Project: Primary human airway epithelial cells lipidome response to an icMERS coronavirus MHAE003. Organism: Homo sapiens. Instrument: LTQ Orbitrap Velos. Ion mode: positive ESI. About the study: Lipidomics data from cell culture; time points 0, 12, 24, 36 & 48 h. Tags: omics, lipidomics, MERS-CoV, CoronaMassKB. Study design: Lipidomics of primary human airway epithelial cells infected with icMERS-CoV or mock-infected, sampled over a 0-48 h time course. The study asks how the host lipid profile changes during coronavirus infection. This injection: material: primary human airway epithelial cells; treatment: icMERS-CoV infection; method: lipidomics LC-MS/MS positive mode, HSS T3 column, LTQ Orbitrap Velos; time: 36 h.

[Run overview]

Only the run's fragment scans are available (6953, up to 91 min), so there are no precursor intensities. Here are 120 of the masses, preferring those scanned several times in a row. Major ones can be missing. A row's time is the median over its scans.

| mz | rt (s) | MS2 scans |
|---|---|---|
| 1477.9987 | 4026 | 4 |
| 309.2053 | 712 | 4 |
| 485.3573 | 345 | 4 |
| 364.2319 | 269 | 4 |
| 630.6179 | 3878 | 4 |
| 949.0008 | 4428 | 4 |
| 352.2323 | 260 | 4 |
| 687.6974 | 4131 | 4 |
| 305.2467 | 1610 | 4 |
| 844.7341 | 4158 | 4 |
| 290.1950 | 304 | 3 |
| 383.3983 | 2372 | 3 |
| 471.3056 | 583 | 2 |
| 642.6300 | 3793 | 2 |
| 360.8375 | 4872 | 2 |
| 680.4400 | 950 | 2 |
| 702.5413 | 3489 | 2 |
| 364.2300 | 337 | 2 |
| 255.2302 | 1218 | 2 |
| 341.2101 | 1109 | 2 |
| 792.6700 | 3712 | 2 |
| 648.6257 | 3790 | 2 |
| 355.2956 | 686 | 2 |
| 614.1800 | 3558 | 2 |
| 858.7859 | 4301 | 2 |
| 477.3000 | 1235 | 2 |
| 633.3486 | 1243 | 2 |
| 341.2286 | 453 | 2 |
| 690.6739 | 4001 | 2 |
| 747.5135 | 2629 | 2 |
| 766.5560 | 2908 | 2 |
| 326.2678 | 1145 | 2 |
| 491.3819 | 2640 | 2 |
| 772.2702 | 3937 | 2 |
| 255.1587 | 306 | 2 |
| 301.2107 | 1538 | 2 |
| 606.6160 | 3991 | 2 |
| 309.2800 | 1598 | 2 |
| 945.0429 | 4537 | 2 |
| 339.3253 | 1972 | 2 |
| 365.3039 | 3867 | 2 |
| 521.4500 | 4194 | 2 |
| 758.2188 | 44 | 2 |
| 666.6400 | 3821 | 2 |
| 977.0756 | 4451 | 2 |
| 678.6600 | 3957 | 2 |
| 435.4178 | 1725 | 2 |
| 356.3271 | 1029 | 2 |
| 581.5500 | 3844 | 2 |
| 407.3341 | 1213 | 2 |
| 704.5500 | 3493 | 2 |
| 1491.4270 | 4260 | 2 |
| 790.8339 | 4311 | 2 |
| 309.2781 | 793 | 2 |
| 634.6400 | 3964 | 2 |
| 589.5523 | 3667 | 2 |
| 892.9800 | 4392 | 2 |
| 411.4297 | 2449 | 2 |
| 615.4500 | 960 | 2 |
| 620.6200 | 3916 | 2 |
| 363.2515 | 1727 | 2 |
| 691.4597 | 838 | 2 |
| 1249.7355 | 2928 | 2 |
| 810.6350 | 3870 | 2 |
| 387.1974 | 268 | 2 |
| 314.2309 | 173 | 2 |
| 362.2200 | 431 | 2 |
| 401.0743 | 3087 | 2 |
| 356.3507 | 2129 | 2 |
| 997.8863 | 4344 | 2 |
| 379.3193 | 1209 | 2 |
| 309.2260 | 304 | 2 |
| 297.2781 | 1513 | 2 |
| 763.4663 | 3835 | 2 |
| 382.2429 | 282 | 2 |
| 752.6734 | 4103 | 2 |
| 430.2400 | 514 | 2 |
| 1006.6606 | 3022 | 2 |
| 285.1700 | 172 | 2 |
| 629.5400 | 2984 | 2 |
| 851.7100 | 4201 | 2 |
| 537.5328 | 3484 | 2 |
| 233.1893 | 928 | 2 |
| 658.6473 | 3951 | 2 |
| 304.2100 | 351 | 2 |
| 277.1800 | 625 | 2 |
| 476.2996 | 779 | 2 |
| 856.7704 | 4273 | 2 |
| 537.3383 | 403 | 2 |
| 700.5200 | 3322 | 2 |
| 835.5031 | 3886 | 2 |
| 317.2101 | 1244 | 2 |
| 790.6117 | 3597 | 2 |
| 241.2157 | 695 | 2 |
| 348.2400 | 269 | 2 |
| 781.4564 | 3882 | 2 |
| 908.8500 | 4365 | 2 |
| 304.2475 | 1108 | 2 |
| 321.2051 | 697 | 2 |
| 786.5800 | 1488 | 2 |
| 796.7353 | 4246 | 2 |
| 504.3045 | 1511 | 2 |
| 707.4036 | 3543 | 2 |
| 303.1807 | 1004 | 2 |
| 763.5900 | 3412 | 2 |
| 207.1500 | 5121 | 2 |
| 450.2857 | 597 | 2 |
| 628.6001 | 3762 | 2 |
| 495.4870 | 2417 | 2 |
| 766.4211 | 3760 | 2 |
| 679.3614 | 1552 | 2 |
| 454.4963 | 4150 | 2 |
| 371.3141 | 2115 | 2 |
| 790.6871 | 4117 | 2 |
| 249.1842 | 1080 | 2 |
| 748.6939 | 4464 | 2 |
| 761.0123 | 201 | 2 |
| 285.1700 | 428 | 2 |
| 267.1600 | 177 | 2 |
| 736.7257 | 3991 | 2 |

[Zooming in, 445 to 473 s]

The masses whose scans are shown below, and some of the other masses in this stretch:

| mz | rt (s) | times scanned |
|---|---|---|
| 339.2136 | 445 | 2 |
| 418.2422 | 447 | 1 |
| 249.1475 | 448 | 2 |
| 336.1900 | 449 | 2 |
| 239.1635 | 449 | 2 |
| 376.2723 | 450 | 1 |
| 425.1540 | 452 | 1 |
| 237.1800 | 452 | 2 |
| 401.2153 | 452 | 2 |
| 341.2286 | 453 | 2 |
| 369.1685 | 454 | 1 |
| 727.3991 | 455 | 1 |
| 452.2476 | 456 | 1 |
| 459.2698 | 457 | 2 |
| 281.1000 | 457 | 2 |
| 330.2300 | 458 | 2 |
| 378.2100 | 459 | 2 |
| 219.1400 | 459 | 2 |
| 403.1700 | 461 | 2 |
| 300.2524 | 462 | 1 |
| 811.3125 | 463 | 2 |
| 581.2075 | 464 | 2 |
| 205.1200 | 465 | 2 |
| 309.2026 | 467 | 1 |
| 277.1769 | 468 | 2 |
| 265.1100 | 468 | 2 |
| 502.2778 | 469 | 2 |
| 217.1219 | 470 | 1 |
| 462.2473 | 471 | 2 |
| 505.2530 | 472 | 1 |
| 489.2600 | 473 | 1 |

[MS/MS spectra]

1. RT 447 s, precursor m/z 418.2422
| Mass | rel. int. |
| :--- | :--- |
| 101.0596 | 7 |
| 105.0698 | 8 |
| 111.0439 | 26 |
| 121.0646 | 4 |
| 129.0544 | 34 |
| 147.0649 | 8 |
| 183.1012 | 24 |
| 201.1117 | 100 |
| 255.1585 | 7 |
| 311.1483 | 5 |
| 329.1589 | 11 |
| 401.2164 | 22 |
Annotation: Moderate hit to (AA-BD)2 cylic, O=C1CCCCC(=O)OCCCCOC(=O)CCCCC(=O)OCCCCO1; C20H32O8 as [M+NH4]+. The formula is firmer than the structure.
Annotated peaks:
  101.0596: C5H9O2+
  111.0439: C6H7O2+
  129.0544: C6H9O3+
  147.0649: C6H11O4+
  183.1012: C10H15O3+
  201.1117: C10H17O4+
  255.1585: C14H23O4+
  401.2164: C20H33O8+

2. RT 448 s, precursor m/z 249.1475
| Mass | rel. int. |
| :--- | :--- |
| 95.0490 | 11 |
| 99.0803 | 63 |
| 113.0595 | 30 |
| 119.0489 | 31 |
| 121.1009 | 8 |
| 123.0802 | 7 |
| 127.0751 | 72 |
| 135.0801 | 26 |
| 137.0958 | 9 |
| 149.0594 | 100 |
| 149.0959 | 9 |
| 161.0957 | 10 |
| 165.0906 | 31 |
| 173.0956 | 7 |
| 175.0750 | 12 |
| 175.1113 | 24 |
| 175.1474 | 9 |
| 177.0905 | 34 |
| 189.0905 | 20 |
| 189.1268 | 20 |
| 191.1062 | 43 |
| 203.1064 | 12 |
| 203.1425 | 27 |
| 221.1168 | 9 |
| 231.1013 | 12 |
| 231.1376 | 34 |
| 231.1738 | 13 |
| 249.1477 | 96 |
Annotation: Ion formula C15H21O3+; adduct and structure open. (p = 0.99).
Annotated peaks:
  95.0490: C6H7O+
  99.0803: C6H11O+
  113.0595: C6H9O2+
  119.0489: C8H7O+
  121.1009: C9H13+
  123.0802: C8H11O+
  127.0751: C7H11O2+
  135.0801: C9H11O+
  137.0958: C9H13O+
  149.0594: C9H9O2+
  149.0959: C10H13O+
  161.0957: C11H13O+
  165.0906: C10H13O2+
  173.0956: C12H13O+
  175.0750: C11H11O2+
  175.1113: C12H15O+
  175.1474: C13H19+
  177.0905: C11H13O2+
  189.0905: C12H13O2+
  189.1268: C13H17O+
  191.1062: C12H15O2+
  203.1064: C13H15O2+
  203.1425: C14H19O+
  221.1168: C13H17O3+
  231.1376: C15H19O2+
  249.1477: C15H21O3+ precursor

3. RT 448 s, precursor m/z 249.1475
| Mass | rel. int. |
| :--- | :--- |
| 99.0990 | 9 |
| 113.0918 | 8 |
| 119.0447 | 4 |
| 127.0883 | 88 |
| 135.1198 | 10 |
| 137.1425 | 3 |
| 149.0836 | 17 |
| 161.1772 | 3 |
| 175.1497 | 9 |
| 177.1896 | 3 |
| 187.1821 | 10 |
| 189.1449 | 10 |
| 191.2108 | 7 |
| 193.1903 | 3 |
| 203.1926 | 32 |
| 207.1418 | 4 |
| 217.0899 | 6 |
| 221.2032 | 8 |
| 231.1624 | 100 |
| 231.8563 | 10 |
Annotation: Ion formula C15H21O3+; adduct and structure open. This scan alone may not settle the call. Some main peaks are unassigned, so the spectrum may be mixed.

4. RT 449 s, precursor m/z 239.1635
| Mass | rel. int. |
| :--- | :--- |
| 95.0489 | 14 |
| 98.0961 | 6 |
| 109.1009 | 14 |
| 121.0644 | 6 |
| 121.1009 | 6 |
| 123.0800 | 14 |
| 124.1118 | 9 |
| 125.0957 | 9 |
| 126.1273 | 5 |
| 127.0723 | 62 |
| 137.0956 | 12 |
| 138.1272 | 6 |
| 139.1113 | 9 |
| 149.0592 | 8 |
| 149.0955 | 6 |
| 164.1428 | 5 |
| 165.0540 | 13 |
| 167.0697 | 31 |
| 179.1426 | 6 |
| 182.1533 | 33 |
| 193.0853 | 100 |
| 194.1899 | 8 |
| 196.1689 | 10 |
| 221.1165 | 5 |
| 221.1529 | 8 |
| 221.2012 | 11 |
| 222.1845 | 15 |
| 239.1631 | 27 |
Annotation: Tentative composition C14H23O3+. Some main peaks are unassigned, so the spectrum may be mixed.

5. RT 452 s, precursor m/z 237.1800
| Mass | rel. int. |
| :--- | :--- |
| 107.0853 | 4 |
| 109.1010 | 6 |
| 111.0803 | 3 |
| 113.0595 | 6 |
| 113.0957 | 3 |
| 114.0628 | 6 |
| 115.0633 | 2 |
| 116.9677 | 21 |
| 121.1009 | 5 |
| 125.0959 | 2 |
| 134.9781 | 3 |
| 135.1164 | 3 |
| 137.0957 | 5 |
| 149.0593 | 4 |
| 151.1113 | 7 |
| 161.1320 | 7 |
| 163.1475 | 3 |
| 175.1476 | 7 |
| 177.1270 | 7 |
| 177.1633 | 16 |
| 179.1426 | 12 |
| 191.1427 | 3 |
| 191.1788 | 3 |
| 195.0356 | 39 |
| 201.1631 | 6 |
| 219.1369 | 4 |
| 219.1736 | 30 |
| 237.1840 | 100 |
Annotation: No formula scored well. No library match.

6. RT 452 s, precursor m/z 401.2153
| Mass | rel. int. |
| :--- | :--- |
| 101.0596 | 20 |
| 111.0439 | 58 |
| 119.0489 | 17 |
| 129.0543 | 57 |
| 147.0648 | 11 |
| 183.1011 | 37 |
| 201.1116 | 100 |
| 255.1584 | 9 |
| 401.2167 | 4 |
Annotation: Ion formula C20H33O8+; adduct and structure open. (p = 1.00). Class: Carboxylic acids and derivatives.
Annotated peaks:
  101.0596: C5H9O2+
  111.0439: C6H7O2+
  119.0489: C8H7O+
  129.0543: C6H9O3+
  147.0648: C6H11O4+
  183.1011: C10H15O3+
  201.1116: C10H17O4+
  255.1584: C14H23O4+
  401.2167: C20H33O8+ precursor

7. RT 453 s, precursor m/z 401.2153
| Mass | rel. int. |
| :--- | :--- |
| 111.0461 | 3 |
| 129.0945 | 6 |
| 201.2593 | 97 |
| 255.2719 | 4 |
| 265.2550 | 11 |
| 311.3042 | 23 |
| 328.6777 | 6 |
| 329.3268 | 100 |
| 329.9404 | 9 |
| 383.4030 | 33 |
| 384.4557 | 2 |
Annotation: Ion formula C20H33O8+; adduct and structure open. This scan alone may not settle the call. Some main peaks are unassigned, so the spectrum may be mixed.

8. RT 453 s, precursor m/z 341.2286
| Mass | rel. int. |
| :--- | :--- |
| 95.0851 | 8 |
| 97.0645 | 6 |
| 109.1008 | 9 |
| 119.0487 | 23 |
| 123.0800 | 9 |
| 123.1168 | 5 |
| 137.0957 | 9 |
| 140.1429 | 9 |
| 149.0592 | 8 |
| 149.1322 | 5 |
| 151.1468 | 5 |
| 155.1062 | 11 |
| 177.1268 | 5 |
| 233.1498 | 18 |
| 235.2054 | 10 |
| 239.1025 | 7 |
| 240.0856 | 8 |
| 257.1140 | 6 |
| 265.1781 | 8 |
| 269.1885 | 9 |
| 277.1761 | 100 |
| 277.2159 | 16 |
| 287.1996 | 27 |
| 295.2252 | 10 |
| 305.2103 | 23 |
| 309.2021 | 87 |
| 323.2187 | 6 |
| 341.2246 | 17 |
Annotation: Losses from the precursor: CH4O to 309.2021. Low-mass fragments fit 149.1322 C11H17+, 140.1429 C9H18N+, 137.0957 C9H13O+, 123.1168 C9H15+, 123.0800 C8H11O+, 109.1008 C8H13+, 97.0645 C6H9O+, 95.0851 C7H11+. No formula scored well. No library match.

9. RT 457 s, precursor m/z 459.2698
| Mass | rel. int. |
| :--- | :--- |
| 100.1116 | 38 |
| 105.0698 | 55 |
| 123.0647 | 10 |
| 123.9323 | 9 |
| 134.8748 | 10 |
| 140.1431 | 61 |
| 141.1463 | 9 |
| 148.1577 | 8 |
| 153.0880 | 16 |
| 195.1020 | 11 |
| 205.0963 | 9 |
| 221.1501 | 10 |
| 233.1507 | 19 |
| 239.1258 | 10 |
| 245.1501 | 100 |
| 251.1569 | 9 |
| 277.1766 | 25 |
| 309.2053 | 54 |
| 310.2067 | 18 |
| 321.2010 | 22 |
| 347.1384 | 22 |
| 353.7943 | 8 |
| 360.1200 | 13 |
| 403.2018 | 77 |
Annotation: Low-mass fragments fit 140.1431 C9H18N+, 105.0698 C8H9+, 100.1116 C6H14N+. No formula scored well. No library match.

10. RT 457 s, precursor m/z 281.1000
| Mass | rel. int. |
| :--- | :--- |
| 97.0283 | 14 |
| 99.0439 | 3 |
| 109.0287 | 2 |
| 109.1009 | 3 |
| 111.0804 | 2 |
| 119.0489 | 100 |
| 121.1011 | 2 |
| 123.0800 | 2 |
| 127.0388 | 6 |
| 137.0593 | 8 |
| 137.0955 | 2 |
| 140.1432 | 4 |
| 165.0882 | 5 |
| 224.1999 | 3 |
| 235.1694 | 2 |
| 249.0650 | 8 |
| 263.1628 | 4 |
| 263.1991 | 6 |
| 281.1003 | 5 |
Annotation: Ion formula C14H17O6+; adduct and structure open. (p = 0.95).
Annotated peaks:
  97.0283: C5H5O2+
  119.0489: C8H7O+
  127.0388: C6H7O3+
  137.0593: C8H9O2+
  281.1003: C14H17O6+ precursor

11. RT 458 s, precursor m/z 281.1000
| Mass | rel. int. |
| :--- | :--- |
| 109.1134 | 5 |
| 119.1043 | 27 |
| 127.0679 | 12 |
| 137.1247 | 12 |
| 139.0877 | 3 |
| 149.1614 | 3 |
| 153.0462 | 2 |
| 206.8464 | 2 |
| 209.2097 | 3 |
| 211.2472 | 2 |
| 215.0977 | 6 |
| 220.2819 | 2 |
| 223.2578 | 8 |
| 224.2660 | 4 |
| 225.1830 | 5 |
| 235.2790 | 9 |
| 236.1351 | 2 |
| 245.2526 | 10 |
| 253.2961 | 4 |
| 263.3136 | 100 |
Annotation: Ion formula C14H17O6+; adduct and structure open. This scan alone may not settle the call. Some main peaks are unassigned, so the spectrum may be mixed.

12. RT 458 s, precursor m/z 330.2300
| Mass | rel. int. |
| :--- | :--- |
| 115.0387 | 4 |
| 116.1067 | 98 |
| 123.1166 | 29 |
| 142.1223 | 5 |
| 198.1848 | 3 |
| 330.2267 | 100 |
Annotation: Low-mass fragments fit 123.1166 C9H15+, 116.1067 C6H14NO+. No formula scored well. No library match.

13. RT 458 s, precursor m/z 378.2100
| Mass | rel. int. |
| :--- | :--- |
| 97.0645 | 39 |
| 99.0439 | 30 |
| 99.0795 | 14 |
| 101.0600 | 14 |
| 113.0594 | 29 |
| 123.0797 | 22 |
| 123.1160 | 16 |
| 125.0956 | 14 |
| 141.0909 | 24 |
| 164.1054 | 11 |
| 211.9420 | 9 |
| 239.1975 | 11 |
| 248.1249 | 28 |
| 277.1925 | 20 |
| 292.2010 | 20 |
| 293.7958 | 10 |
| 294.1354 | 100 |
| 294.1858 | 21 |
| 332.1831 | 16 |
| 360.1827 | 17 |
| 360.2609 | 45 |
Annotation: Low-mass fragments fit 141.0909 C8H13O2+, 123.1160 C9H15+, 113.0594 C6H9O2+, 101.0600 C5H9O2+, 99.0439 C5H7O2+, 97.0645 C6H9O+. No formula scored well. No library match.

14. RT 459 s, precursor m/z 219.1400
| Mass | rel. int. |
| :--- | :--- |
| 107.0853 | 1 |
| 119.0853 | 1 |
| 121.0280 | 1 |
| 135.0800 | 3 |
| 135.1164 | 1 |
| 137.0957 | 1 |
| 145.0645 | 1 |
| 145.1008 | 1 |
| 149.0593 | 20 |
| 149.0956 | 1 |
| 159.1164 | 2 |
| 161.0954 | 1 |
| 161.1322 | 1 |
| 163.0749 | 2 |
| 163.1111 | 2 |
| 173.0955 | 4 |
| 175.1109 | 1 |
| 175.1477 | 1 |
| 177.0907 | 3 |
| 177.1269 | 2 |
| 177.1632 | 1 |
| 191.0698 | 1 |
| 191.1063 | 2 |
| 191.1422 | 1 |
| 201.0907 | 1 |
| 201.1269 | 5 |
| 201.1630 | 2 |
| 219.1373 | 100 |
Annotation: Ion C14H19O2+, likely [M+H]+ of C14H18O2; structure open. (p = 0.80).
Annotated peaks:
  107.0853: C8H11+
  119.0853: C9H11+
  121.0280: C7H5O2+
  135.0800: C9H11O+
  135.1164: C10H15+
  145.0645: C10H9O+
  145.1008: C11H13+
  149.0593: C9H9O2+
  149.0956: C10H13O+
  159.1164: C12H15+
  161.0954: C11H13O+
  161.1322: C12H17+
  163.0749: C10H11O2+
  163.1111: C11H15O+
  173.0955: C12H13O+
  175.1109: C12H15O+
  175.1477: C13H19+
  177.0907: C11H13O2+
  177.1269: C12H17O+
  191.1063: C12H15O2+
  191.1422: C13H19O+
  201.1269: C14H17O+
  219.1373: C14H19O2+ precursor

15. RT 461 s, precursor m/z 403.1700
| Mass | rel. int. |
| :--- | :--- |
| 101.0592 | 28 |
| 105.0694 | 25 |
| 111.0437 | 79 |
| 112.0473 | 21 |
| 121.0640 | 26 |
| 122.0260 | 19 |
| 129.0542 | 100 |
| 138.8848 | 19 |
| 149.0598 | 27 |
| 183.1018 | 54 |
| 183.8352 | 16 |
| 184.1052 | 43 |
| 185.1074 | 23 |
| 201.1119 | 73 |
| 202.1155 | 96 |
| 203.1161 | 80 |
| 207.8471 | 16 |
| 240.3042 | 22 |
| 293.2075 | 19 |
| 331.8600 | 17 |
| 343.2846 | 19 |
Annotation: Low-mass fragments fit 129.0542 C6H9O3+, 111.0437 C6H7O2+, 105.0694 C8H9+. No formula scored well. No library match.

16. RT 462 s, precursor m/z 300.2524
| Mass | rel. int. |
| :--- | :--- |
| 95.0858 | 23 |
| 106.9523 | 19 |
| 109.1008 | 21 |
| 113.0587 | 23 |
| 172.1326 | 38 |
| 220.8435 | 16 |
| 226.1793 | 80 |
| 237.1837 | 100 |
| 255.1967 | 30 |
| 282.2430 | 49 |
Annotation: Tentative composition C17H34NO3+. (p = 0.75).
Annotated peaks:
  95.0858: C7H11+
  109.1008: C8H13+
  113.0587: C6H9O2+
  172.1326: C9H18NO2+
  226.1793: C13H24NO2+
  237.1837: C15H25O2+
  282.2430: C17H32NO2+

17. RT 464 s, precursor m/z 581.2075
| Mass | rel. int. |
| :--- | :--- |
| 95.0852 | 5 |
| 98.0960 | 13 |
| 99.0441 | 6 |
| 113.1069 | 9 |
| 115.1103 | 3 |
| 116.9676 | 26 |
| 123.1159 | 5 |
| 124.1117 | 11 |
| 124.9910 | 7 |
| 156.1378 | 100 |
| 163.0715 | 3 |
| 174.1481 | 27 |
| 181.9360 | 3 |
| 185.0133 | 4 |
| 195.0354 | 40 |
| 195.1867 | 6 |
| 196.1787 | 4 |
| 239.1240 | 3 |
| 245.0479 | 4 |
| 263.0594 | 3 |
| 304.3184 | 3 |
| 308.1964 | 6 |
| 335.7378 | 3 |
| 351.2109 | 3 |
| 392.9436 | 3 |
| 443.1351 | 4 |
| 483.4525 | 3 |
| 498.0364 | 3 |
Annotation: Low-mass fragments fit 156.1378 C9H18NO+, 124.1117 C8H14N+, 123.1159 C9H15+, 113.1069 C6H13N2+, 99.0441 C5H7O2+, 98.0960 C6H12N+, 95.0852 C7H11+. No formula scored well. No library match.

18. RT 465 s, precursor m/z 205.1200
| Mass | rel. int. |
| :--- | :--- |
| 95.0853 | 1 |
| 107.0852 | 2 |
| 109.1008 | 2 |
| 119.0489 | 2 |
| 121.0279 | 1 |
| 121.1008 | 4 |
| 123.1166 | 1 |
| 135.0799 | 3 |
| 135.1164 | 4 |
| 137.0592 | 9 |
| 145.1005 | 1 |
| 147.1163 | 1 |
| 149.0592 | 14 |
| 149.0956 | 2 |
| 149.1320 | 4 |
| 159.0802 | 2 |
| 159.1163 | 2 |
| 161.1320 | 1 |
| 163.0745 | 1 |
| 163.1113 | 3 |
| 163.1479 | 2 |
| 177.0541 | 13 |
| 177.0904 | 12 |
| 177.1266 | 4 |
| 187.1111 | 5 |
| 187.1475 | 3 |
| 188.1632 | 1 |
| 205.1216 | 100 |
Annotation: Losses from the precursor: CO to 177.1266. Low-mass fragments fit 163.1113 C11H15O+, 161.1320 C12H17+, 159.1163 C12H15+, 149.1320 C11H17+, 149.0956 C10H13O+, 147.1163 C11H15+, 145.1005 C11H13+, 135.1164 C10H15+, 123.1166 C9H15+, 121.1008 C9H13+, 109.1008 C8H13+, 107.0852 C8H11+, 95.0853 C7H11+. No formula scored well. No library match.

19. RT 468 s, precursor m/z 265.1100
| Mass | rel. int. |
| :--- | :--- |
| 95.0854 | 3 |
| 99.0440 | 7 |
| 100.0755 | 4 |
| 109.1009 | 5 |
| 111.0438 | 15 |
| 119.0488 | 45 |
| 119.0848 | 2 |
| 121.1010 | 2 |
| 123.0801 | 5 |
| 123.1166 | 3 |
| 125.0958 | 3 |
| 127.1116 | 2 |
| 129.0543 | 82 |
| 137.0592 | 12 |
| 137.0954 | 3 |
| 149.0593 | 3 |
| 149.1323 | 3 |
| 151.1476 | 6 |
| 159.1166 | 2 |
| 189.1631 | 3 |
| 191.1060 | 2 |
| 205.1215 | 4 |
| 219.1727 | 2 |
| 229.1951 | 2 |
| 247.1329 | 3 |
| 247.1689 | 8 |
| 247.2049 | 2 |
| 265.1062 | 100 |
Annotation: Low-mass fragments fit 129.0543 C6H9O3+, 123.0801 C8H11O+, 109.1009 C8H13+, 99.0440 C5H7O2+. Tentative formulas, best first: C11H21O5S+ 0.20. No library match.

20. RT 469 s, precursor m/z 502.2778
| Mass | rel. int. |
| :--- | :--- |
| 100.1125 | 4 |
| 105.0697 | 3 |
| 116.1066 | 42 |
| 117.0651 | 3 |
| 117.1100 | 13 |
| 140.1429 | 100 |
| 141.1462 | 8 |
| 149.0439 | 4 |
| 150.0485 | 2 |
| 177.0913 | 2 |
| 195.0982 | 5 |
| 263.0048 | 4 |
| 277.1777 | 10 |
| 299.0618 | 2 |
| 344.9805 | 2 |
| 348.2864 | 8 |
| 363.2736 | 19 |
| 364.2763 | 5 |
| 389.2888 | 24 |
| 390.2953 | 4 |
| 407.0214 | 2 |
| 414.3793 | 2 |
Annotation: Low-mass fragments fit 140.1429 C9H18N+, 116.1066 C6H14NO+. No formula scored well. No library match.

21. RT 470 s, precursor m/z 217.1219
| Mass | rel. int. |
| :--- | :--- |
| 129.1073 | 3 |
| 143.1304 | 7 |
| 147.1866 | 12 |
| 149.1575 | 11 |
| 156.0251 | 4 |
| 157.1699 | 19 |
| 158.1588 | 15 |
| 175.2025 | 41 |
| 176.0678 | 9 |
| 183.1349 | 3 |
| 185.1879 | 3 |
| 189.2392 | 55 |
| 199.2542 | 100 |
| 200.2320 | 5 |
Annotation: Tentative composition C14H17O2+. This scan alone may not settle the call. Some main peaks are unassigned, so the spectrum may be mixed.

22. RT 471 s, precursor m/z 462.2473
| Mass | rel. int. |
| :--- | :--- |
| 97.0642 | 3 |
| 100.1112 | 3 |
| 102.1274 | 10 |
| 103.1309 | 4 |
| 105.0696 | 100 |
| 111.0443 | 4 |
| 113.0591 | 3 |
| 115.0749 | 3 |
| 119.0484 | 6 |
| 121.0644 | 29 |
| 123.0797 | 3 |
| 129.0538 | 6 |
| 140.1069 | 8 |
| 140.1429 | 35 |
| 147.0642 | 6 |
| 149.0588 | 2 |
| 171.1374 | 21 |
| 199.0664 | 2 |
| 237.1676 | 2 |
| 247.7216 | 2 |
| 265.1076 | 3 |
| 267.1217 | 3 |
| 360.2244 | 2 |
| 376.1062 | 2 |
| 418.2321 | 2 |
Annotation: Tentative formulas, best first: C25H36NO7+ 0.73. Under C25H36NO7+: fragment formulas: 171.1374 C10H19O2+, 147.0642 C6H11O4+, 129.0538 C6H9O3+, 121.0644 C8H9O+, 119.0484 C8H7O+, 105.0696 C8H9+. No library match.

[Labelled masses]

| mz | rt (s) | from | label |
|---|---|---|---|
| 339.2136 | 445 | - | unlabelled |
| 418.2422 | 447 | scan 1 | tentatively (AA-BD)2 cylic or an isomer, C20H32O8 [M+NH4]+, usually a lab contaminant |
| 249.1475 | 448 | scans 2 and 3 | C15H21O3+ |
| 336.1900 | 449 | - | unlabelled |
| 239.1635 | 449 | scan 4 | tentatively C14H23O3+ (the spectrum may be mixed) |
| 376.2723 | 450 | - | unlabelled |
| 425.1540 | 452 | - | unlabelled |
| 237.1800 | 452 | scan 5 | unlabelled |
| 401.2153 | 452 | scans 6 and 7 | C20H33O8+ |
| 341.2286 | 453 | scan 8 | unlabelled |
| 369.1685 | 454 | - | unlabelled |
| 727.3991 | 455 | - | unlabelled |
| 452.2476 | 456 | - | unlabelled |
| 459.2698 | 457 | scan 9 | unlabelled |
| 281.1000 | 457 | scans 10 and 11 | C14H17O6+ |
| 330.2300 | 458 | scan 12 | unlabelled |
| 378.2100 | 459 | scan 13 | unlabelled |
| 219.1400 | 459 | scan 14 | probably C14H18O2 [M+H]+ |
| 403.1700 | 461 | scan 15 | unlabelled |
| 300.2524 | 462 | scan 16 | tentatively C17H34NO3+ |
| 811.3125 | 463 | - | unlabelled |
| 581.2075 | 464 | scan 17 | unlabelled |
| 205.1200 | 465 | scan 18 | unlabelled |
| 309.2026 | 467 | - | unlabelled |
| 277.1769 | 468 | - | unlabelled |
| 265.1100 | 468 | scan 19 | unlabelled |
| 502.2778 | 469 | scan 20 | unlabelled |
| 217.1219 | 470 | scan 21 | tentatively C14H17O2+ (the spectrum may be mixed) |
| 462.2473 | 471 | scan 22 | unlabelled |
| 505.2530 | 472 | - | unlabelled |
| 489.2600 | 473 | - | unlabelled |